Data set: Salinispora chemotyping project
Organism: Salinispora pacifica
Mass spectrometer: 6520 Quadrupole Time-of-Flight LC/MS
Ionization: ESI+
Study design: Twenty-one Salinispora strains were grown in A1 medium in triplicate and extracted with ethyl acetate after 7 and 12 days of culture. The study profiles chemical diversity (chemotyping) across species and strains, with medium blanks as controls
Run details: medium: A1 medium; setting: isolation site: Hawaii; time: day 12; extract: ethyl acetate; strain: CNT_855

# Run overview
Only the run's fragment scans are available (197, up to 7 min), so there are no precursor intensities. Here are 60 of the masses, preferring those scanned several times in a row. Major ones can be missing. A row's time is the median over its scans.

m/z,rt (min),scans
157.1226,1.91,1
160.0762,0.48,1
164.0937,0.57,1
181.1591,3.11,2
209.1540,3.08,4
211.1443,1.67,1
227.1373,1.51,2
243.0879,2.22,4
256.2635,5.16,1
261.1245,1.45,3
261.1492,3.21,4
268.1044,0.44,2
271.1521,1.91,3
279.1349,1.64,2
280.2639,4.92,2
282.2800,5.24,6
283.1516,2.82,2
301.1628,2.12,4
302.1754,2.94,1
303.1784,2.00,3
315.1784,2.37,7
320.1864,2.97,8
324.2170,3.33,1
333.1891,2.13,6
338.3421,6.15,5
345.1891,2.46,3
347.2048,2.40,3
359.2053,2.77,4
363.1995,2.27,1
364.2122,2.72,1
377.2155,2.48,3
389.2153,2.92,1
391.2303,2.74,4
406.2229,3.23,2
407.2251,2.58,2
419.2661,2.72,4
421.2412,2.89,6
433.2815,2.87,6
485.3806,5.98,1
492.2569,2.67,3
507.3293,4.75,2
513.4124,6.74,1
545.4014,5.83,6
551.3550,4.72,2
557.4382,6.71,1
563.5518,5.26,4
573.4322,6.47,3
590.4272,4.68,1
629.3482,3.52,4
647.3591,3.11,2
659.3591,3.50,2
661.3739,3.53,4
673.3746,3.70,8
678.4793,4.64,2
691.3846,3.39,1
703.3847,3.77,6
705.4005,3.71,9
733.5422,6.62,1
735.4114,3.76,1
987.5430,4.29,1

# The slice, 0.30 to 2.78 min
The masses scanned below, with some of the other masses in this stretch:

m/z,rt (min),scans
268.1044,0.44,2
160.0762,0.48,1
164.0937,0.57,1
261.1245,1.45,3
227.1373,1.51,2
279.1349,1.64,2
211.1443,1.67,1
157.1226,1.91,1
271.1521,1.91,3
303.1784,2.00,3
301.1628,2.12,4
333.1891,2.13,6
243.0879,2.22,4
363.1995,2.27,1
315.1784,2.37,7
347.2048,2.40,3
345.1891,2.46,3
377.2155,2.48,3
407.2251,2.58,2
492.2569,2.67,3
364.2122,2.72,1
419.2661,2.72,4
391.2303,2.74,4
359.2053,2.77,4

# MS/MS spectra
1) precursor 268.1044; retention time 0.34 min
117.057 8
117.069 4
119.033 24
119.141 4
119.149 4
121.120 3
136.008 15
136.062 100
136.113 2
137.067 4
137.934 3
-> [M+H]+ of C10H13N5O4, probably Adenosine, Nc1ncnc2c1ncn2C1OC(CO)C(O)C1O.
Annotated peaks:
  m/z 136.062 C5H6N5+ protonated adenine
  m/z 119.033 C4H7O4+ (loss of C6H7N5)
Structure candidates for C10H13N5O4 [M+H]+, most likely first:
  Adenosine, Nc1ncnc2c1ncn2C1OC(CO)C(O)C1O: 0.74
  none of these: 0.26

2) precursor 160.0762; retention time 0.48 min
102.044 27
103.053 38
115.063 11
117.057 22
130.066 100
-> Likely formula C10H9NO ([M+H]+, ion C10H10NO+).
Annotated peaks:
  m/z 130.066 C9H8N+ (loss of CH2O)
  m/z 117.057 C8H7N+•
  m/z 103.053 C8H7+ (loss of C2H3NO)
Structure candidates for C10H9NO [M+H]+, most likely first:
  Indole-3-acetaldehyde, O=CCc1c[nH]c2ccccc12: 0.11
  none of these: 0.89

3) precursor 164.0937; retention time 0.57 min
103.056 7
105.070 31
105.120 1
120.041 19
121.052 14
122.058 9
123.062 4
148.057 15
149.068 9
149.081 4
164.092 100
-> Ion formula C7H10N5+; adduct and structure open. This scan alone may not settle the call.

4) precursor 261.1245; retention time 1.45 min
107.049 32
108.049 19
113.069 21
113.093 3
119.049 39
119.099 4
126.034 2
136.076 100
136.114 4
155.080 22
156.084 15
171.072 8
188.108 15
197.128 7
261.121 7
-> [M+H]+ of C14H16N2O3; probably cyclo(tyrosyl-prolyl), O=C1NC(Cc2ccc(O)cc2)C(=O)N2CCCC12 or a near isomer.
Annotated peaks:
  m/z 261.121 C14H17N2O3+ (precursor)
  m/z 155.080 C7H11N2O2+ (loss of C7H6O)
  m/z 136.076 C8H10NO+ (loss of C6H7NO2)
  m/z 119.049 C8H7O+ (loss of C6H10N2O2)
  m/z 107.049 C7H7O+ (loss of C7H10N2O2)

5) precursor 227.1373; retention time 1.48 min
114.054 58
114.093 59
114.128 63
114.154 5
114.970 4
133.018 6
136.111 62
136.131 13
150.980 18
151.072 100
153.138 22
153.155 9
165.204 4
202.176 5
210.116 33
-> Low-mass fragments fit 153.138 C9H17N2+, 136.111 C9H14N+, 114.128 C7H16N+.

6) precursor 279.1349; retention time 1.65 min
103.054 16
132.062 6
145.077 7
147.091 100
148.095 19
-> [M+H]+ of C14H18N2O4, probably alpha-ribazole, Cc1cc2ncn(C3OC(CO)C(O)C3O)c2cc1C.
Annotated peaks:
  m/z 147.091 C9H11N2+ (loss of C5H8O4)
  m/z 103.054 C8H7+ (loss of C6H12N2O4)
Structure candidates for C14H18N2O4 [M+H]+, most likely first:
  alpha-ribazole, Cc1cc2ncn(C3OC(CO)C(O)C3O)c2cc1C: 0.79
  none of these: 0.21

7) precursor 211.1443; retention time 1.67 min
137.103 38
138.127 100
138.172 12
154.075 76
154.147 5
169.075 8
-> Tentatively Cyclo(proline-leucine), CC(C)CC1NC(=O)C2CCCN2C1=O or a related isomer (C11H18N2O2, [M+H]+).
Annotated peaks:
  m/z 154.075 C7H10N2O2+•
  m/z 138.127 C9H16N+ (loss of C2H3NO2)
Structure candidates for C11H18N2O2 [M+H]+, most likely first:
  Cyclo(proline-leucine), CC(C)CC1NC(=O)C2CCCN2C1=O: 0.49
  none of these: 0.51

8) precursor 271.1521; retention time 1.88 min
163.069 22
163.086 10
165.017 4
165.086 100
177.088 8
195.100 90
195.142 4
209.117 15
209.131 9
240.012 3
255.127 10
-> Best ion formula, uncertain: C10H19N6O3+. Another ion of the same compound would help confirm this.
Annotated peaks:
  m/z 177.088 C7H9N6+

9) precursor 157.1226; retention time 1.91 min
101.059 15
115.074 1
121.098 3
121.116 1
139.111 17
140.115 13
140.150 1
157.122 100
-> Likely formula C9H16O2 ([M+H]+, ion C9H17O2+).
Annotated peaks:
  m/z 157.122 C9H17O2+ (precursor)
  m/z 139.111 C9H15O+ (loss of H2O)
  m/z 115.074 C6H11O2+ (loss of C3H6)
  m/z 101.059 C5H9O2+ (loss of C4H8)
Structure candidates for C9H16O2 [M+H]+, most likely first:
  Delta-nonalactone, CCCCC1CCCC(=O)O1: 0.42
  -Nonanolactone, CCCCCC1CCC(=O)O1: 0.11
  Isobutyl angelate, CC=C(C)C(=O)OCC(C)C: 0.10
  none of these: 0.37

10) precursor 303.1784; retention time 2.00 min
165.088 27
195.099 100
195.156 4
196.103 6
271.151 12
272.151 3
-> [M]+ of C11H23N6O4; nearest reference COCN(COC)c1nc(N)nc(N(COC)COC)[nH+]1, or a close isomer.
Annotated peaks:
  m/z 271.151 C10H19N6O3+ (loss of CH4O)
  m/z 195.099 C9H13N3O2+•
  m/z 165.088 C6H9N6+

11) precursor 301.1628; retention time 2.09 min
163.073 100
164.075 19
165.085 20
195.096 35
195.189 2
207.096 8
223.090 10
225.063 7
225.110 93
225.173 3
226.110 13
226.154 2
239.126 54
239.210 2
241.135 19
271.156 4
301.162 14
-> Likely formula C11H20N6O4 ([M+H]+, ion C11H21N6O4+).
Annotated peaks:
  m/z 301.162 C11H21N6O4+ (precursor)
  m/z 163.073 C6H7N6+
Structure candidates, most likely first:
  COCNc1nc(N(CO)COC)nc(N(CO)COC)n1 as [M+H-H2O]+: 0.18
  COCNc1nc(NC(C)=O)nc(N(COC)COC)n1 as [M+H]+: 0.07
  COCN(CO)c1nc(NCO)nc(N(COC)COC)n1 as [M+H-H2O]+: 0.06
  COCNc1nc(N(C)COC)nc(N(C=O)COC)n1 as [M+H]+: 0.04
  none of these: 0.65

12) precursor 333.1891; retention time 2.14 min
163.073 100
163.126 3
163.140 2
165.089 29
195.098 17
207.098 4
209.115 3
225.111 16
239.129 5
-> Likely formula C12H24N6O5 ([M+H]+, ion C12H25N6O5+).
Annotated peaks:
  m/z 225.111 C10H15N3O3+•
  m/z 207.098 C7H15N2O5+ (loss of C5H10N4)
  m/z 195.098 C6H15N2O5+ (loss of C6H10N4)
  m/z 163.073 C6H7N6+
Structure candidates for C12H24N6O5 [M+H]+, most likely first:
  COCN(COC)c1nc(NCO)nc(N(COC)COC)n1: 0.47
  COCNc1nc(N(CO)COC)nc(N(COC)COC)n1: 0.30
  none of these: 0.23

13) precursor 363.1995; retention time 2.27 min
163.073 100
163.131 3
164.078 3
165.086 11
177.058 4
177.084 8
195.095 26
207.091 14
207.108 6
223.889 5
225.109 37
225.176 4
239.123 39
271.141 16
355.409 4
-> Likely formula C13H26N6O6 ([M+H]+, ion C13H27N6O6+). Likely class: Organonitrogen compounds. This scan alone may not settle the call.
Annotated peaks:
  m/z 271.141 C11H19N4O4+ (loss of C2H8N2O2)
  m/z 239.123 C8H19N2O6+ (loss of C5H8N4)
  m/z 225.109 C7H17N2O6+ (loss of C6H10N4)
  m/z 207.108 C6H15N4O4+ (loss of C7H12N2O2)
  m/z 165.086 C5H13N2O4+ (loss of C8H14N4O2)
  m/z 163.073 C6H7N6+
Structure candidates for C13H26N6O6 [M+H]+, most likely first:
  COCN(CO)c1nc(N(CO)COC)nc(N(COC)COC)n1: 0.38
  COCN(COC)c1nc(N(CO)CO)nc(N(COC)COC)n1: 0.17
  COCN(CO)c1nc(N(COC)COC)nc(N(CO)C(C)O)n1: 0.03
  none of these: 0.42

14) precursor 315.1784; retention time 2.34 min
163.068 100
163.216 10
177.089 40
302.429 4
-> Best ion formula, uncertain: C12H23N6O4+. Another ion of the same compound would help confirm this.
Annotated peaks:
  m/z 177.089 C9H11N3O+•

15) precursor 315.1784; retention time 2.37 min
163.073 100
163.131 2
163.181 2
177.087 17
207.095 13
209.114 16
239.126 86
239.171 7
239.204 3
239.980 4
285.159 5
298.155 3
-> Best ion formula, uncertain: C12H23N6O4+. Another ion of the same compound would help confirm this.
Annotated peaks:
  m/z 239.126 C9H15N6O2+ (loss of C3H8O2)
  m/z 209.114 C8H13N6O+ (loss of C4H10O3)
  m/z 177.087 C6H13N2O4+ (loss of C6H10N4)
  m/z 163.073 C6H7N6+

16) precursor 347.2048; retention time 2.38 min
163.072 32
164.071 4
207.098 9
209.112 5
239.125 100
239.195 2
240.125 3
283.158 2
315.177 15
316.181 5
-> Tentatively COCNc1nc(N(COC)COC)nc(N(COC)COC)n1 (C13H26N6O5, [M+H]+). Likely class: Triazines.
Annotated peaks:
  m/z 315.177 C12H23N6O4+ (loss of CH4O)
  m/z 239.125 C11H17N3O3+•
  m/z 207.098 C7H15N2O5+ (loss of C6H12N4)
Structure candidates for C13H26N6O5 [M+H]+, most likely first:
  COCNc1nc(N(COC)COC)nc(N(COC)COC)n1: 0.67
  none of these: 0.33

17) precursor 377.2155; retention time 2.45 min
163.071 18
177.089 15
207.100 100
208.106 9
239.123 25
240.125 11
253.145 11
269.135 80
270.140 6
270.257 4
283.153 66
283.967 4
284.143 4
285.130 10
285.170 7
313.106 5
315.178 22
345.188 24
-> [M+H]+ of C14H28N6O6, probably COCN(CO)c1nc(N(COC)COC)nc(N(COC)COC)n1.
Annotated peaks:
  m/z 345.188 C13H25N6O5+ (loss of CH4O)
  m/z 315.178 C12H23N6O4+ (loss of C2H6O2)
  m/z 285.130 C12H19N3O5+•
  m/z 269.135 C12H19N3O4+•
  m/z 239.123 C8H19N2O6+ (loss of C6H10N4)
  m/z 207.100 C8H11N6O+
  m/z 177.089 C7H9N6+
Structure candidates for C14H28N6O6 [M+H]+, most likely first:
  COCN(CO)c1nc(N(COC)COC)nc(N(COC)COC)n1: 0.76
  COCN(COC)c1nc(N(COC)COC)nc(N(COC)OC)n1: 0.05
  none of these: 0.19

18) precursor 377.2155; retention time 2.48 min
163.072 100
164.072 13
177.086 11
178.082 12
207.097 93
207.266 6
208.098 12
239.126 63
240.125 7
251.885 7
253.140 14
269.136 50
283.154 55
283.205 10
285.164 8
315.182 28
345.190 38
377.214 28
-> [M+H]+ of C14H28N6O6, probably COCN(CO)c1nc(N(COC)COC)nc(N(COC)COC)n1.
Annotated peaks:
  m/z 377.214 C14H29N6O6+ (precursor)
  m/z 345.190 C13H25N6O5+ (loss of CH4O)
  m/z 283.154 C13H21N3O4+•
  m/z 269.136 C12H19N3O4+•
  m/z 253.140 C9H21N2O6+ (loss of C5H8N4)
  m/z 178.082 C5H12N3O4+ (loss of C9H17N3O2)
  m/z 177.086 C6H13N2O4+
Structure candidates for C14H28N6O6 [M+H]+, most likely first:
  COCN(CO)c1nc(N(COC)COC)nc(N(COC)COC)n1: 0.76
  COCN(COC)c1nc(N(COC)COC)nc(N(COC)OC)n1: 0.05
  none of these: 0.19

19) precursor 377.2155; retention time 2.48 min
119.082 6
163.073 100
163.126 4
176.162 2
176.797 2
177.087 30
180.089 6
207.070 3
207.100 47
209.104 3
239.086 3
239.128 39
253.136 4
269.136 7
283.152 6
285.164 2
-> C14H28N6O6, [M+H]+: COCN(CO)c1nc(N(COC)COC)nc(N(COC)COC)n1 or an isomer (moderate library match).
Annotated peaks:
  m/z 283.152 C11H19N6O3+
  m/z 163.073 C6H7N6+
  m/z 119.082 C4H11N2O2+

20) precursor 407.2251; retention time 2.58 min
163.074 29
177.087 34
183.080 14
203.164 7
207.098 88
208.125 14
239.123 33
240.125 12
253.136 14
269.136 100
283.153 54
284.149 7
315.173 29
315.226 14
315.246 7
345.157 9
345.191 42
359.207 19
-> Best ion formula, uncertain: C15H31N6O7+.
Annotated peaks:
  m/z 283.153 C13H21N3O4+•
  m/z 239.123 C8H19N2O6+ (loss of C7H12N4O)
  m/z 203.164 C11H23O3+
Structure candidates for C15H30N6O7 [M+H]+, most likely first:
  COCOCN(COC)c1nc(N(CO)COC)nc(N(COC)COC)n1: 0.26
  none of these: 0.74

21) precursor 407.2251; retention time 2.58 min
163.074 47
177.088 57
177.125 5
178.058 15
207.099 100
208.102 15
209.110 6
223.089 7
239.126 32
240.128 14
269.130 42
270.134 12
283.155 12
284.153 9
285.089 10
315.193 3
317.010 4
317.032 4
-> Likely formula C15H30N6O7 ([M+H]+, ion C15H31N6O7+).
Annotated peaks:
  m/z 207.099 C8H11N6O+
  m/z 163.074 C10H11O2+
Structure candidates for C15H30N6O7 [M+H]+, most likely first:
  COCOCN(COC)c1nc(N(CO)COC)nc(N(COC)COC)n1: 0.49
  none of these: 0.51

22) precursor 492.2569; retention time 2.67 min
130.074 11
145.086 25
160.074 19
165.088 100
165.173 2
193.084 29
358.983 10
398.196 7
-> Candidate ion formulas, none certain: C24H39NNaO8+ 0.17.

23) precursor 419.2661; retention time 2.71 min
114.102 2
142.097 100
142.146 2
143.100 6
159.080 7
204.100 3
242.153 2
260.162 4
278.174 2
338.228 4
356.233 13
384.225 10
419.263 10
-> Likely formula C22H34N4O4 ([M+H]+, ion C22H35N4O4+).
Annotated peaks:
  m/z 419.263 C22H35N4O4+ (precursor)
  m/z 384.225 C22H30N3O3+ (loss of H2O + NH3)
  m/z 356.233 C21H30N3O2+ (loss of CH5NO2)
  m/z 159.080 C11H11O+
  m/z 142.097 C6H12N3O+

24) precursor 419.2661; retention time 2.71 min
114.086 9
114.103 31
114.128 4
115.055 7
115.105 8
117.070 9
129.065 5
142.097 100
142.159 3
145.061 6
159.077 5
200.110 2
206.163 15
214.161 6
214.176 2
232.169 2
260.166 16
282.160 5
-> Best ion formula, uncertain: C22H35N4O4+.
Annotated peaks:
  m/z 260.166 C16H22NO2+ (loss of C6H13N3O2)
  m/z 159.077 C6H11N2O3+
  m/z 145.061 C5H9N2O3+
  m/z 142.097 C6H12N3O+
  m/z 129.065 C5H9N2O2+
  m/z 117.070 C9H9+
  m/z 115.055 C9H7+
  m/z 114.128 C7H16N+
  m/z 114.103 C5H12N3+

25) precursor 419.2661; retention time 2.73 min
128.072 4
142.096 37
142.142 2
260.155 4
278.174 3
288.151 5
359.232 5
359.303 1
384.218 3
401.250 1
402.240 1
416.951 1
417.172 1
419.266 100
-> Likely formula C22H34N4O4 ([M+H]+, ion C22H35N4O4+). Likely class: Carboxylic acids and derivatives.
Annotated peaks:
  m/z 419.266 C22H35N4O4+ (precursor)
  m/z 359.232 C21H31N2O3+ (loss of CH4N2O)
  m/z 278.174 C16H24NO3+ (loss of C6H11N3O)
  m/z 142.096 C6H12N3O+

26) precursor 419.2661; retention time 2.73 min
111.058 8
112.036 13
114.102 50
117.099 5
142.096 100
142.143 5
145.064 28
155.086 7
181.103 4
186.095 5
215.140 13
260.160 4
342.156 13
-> Ion formula C22H35N4O4+; adduct and structure open. This scan alone may not settle the call.

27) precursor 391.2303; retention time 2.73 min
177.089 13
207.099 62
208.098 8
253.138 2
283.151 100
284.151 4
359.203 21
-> Putatively Hexa(methoxymethyl)melamine (C15H30N6O6, [M+H]+): COCN(COC)c1nc(N(COC)COC)nc(N(COC)COC)n1.
Annotated peaks:
  m/z 359.203 C14H27N6O5+ (loss of CH4O)
  m/z 283.151 C13H21N3O4+•
  m/z 253.138 C9H21N2O6+ (loss of C6H10N4)
  m/z 207.099 C8H11N6O+
  m/z 177.089 C7H9N6+

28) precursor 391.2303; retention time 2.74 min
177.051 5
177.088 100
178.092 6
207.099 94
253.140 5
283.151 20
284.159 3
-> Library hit: Hexa(methoxymethyl)melamine; C15H30N6O6; [M+H]+; n1c(N(COC)COC)nc(N(COC)COC)nc1N(COC)COC.
Annotated peaks:
  m/z 283.151 C13H21N3O4+•
  m/z 253.140 C9H21N2O6+ (loss of C6H10N4)
  m/z 207.099 C8H11N6O+
  m/z 177.088 C7H9N6+

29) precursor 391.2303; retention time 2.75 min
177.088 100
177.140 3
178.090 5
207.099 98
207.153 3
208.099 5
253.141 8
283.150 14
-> [M+H]+ of Hexa(methoxymethyl)melamine (C15H30N6O6); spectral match. COCN(COC)c1nc(N(COC)COC)nc(N(COC)COC)n1.
Annotated peaks:
  m/z 177.088 C7H9N6+

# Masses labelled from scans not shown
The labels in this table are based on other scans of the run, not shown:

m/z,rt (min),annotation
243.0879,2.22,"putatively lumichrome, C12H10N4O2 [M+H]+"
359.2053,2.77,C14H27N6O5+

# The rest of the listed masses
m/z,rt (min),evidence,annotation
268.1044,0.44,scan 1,"likely Adenosine, C10H13N5O4 [M+H]+"
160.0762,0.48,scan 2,probably C10H9NO [M+H]+
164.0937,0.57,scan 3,probably C7H10N5+
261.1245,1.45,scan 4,"likely cyclo(tyrosyl-prolyl) or an isomer, C14H16N2O3 [M+H]+"
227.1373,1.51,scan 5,unassigned
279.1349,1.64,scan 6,"likely alpha-ribazole, C14H18N2O4 [M+H]+"
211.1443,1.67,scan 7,"tentatively Cyclo(proline-leucine) or an isomer, C11H18N2O2 [M+H]+"
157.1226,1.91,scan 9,probably C9H16O2 [M+H]+
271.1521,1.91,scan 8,tentatively C10H19N6O3+
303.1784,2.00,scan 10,"tentatively COCN(COC)c1nc(N)nc(N(COC)COC)[nH+]1 or an isomer, C11H23N6O4 [M]+, usually a lab contaminant"
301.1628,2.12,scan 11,probably C11H20N6O4 [M+H]+
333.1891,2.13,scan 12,probably C12H24N6O5 [M+H]+
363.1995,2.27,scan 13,probably C13H26N6O6 [M+H]+
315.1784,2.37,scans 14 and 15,tentatively C12H23N6O4+
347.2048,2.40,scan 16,"tentatively COCNc1nc(N(COC)COC)nc(N(COC)COC)n1, C13H26N6O5 [M+H]+, usually a lab contaminant"
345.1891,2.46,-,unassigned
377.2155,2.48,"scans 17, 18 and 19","likely COCN(CO)c1nc(N(COC)COC)nc(N(COC)COC)n1, C14H28N6O6 [M+H]+, usually a lab contaminant"
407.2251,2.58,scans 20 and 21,probably C15H30N6O7 [M+H]+
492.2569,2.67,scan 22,unassigned
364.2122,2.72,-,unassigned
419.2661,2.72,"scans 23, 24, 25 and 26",probably C22H34N4O4 [M+H]+
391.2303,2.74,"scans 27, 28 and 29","putatively Hexa(methoxymethyl)melamine, C15H30N6O6 [M+H]+, usually a lab contaminant"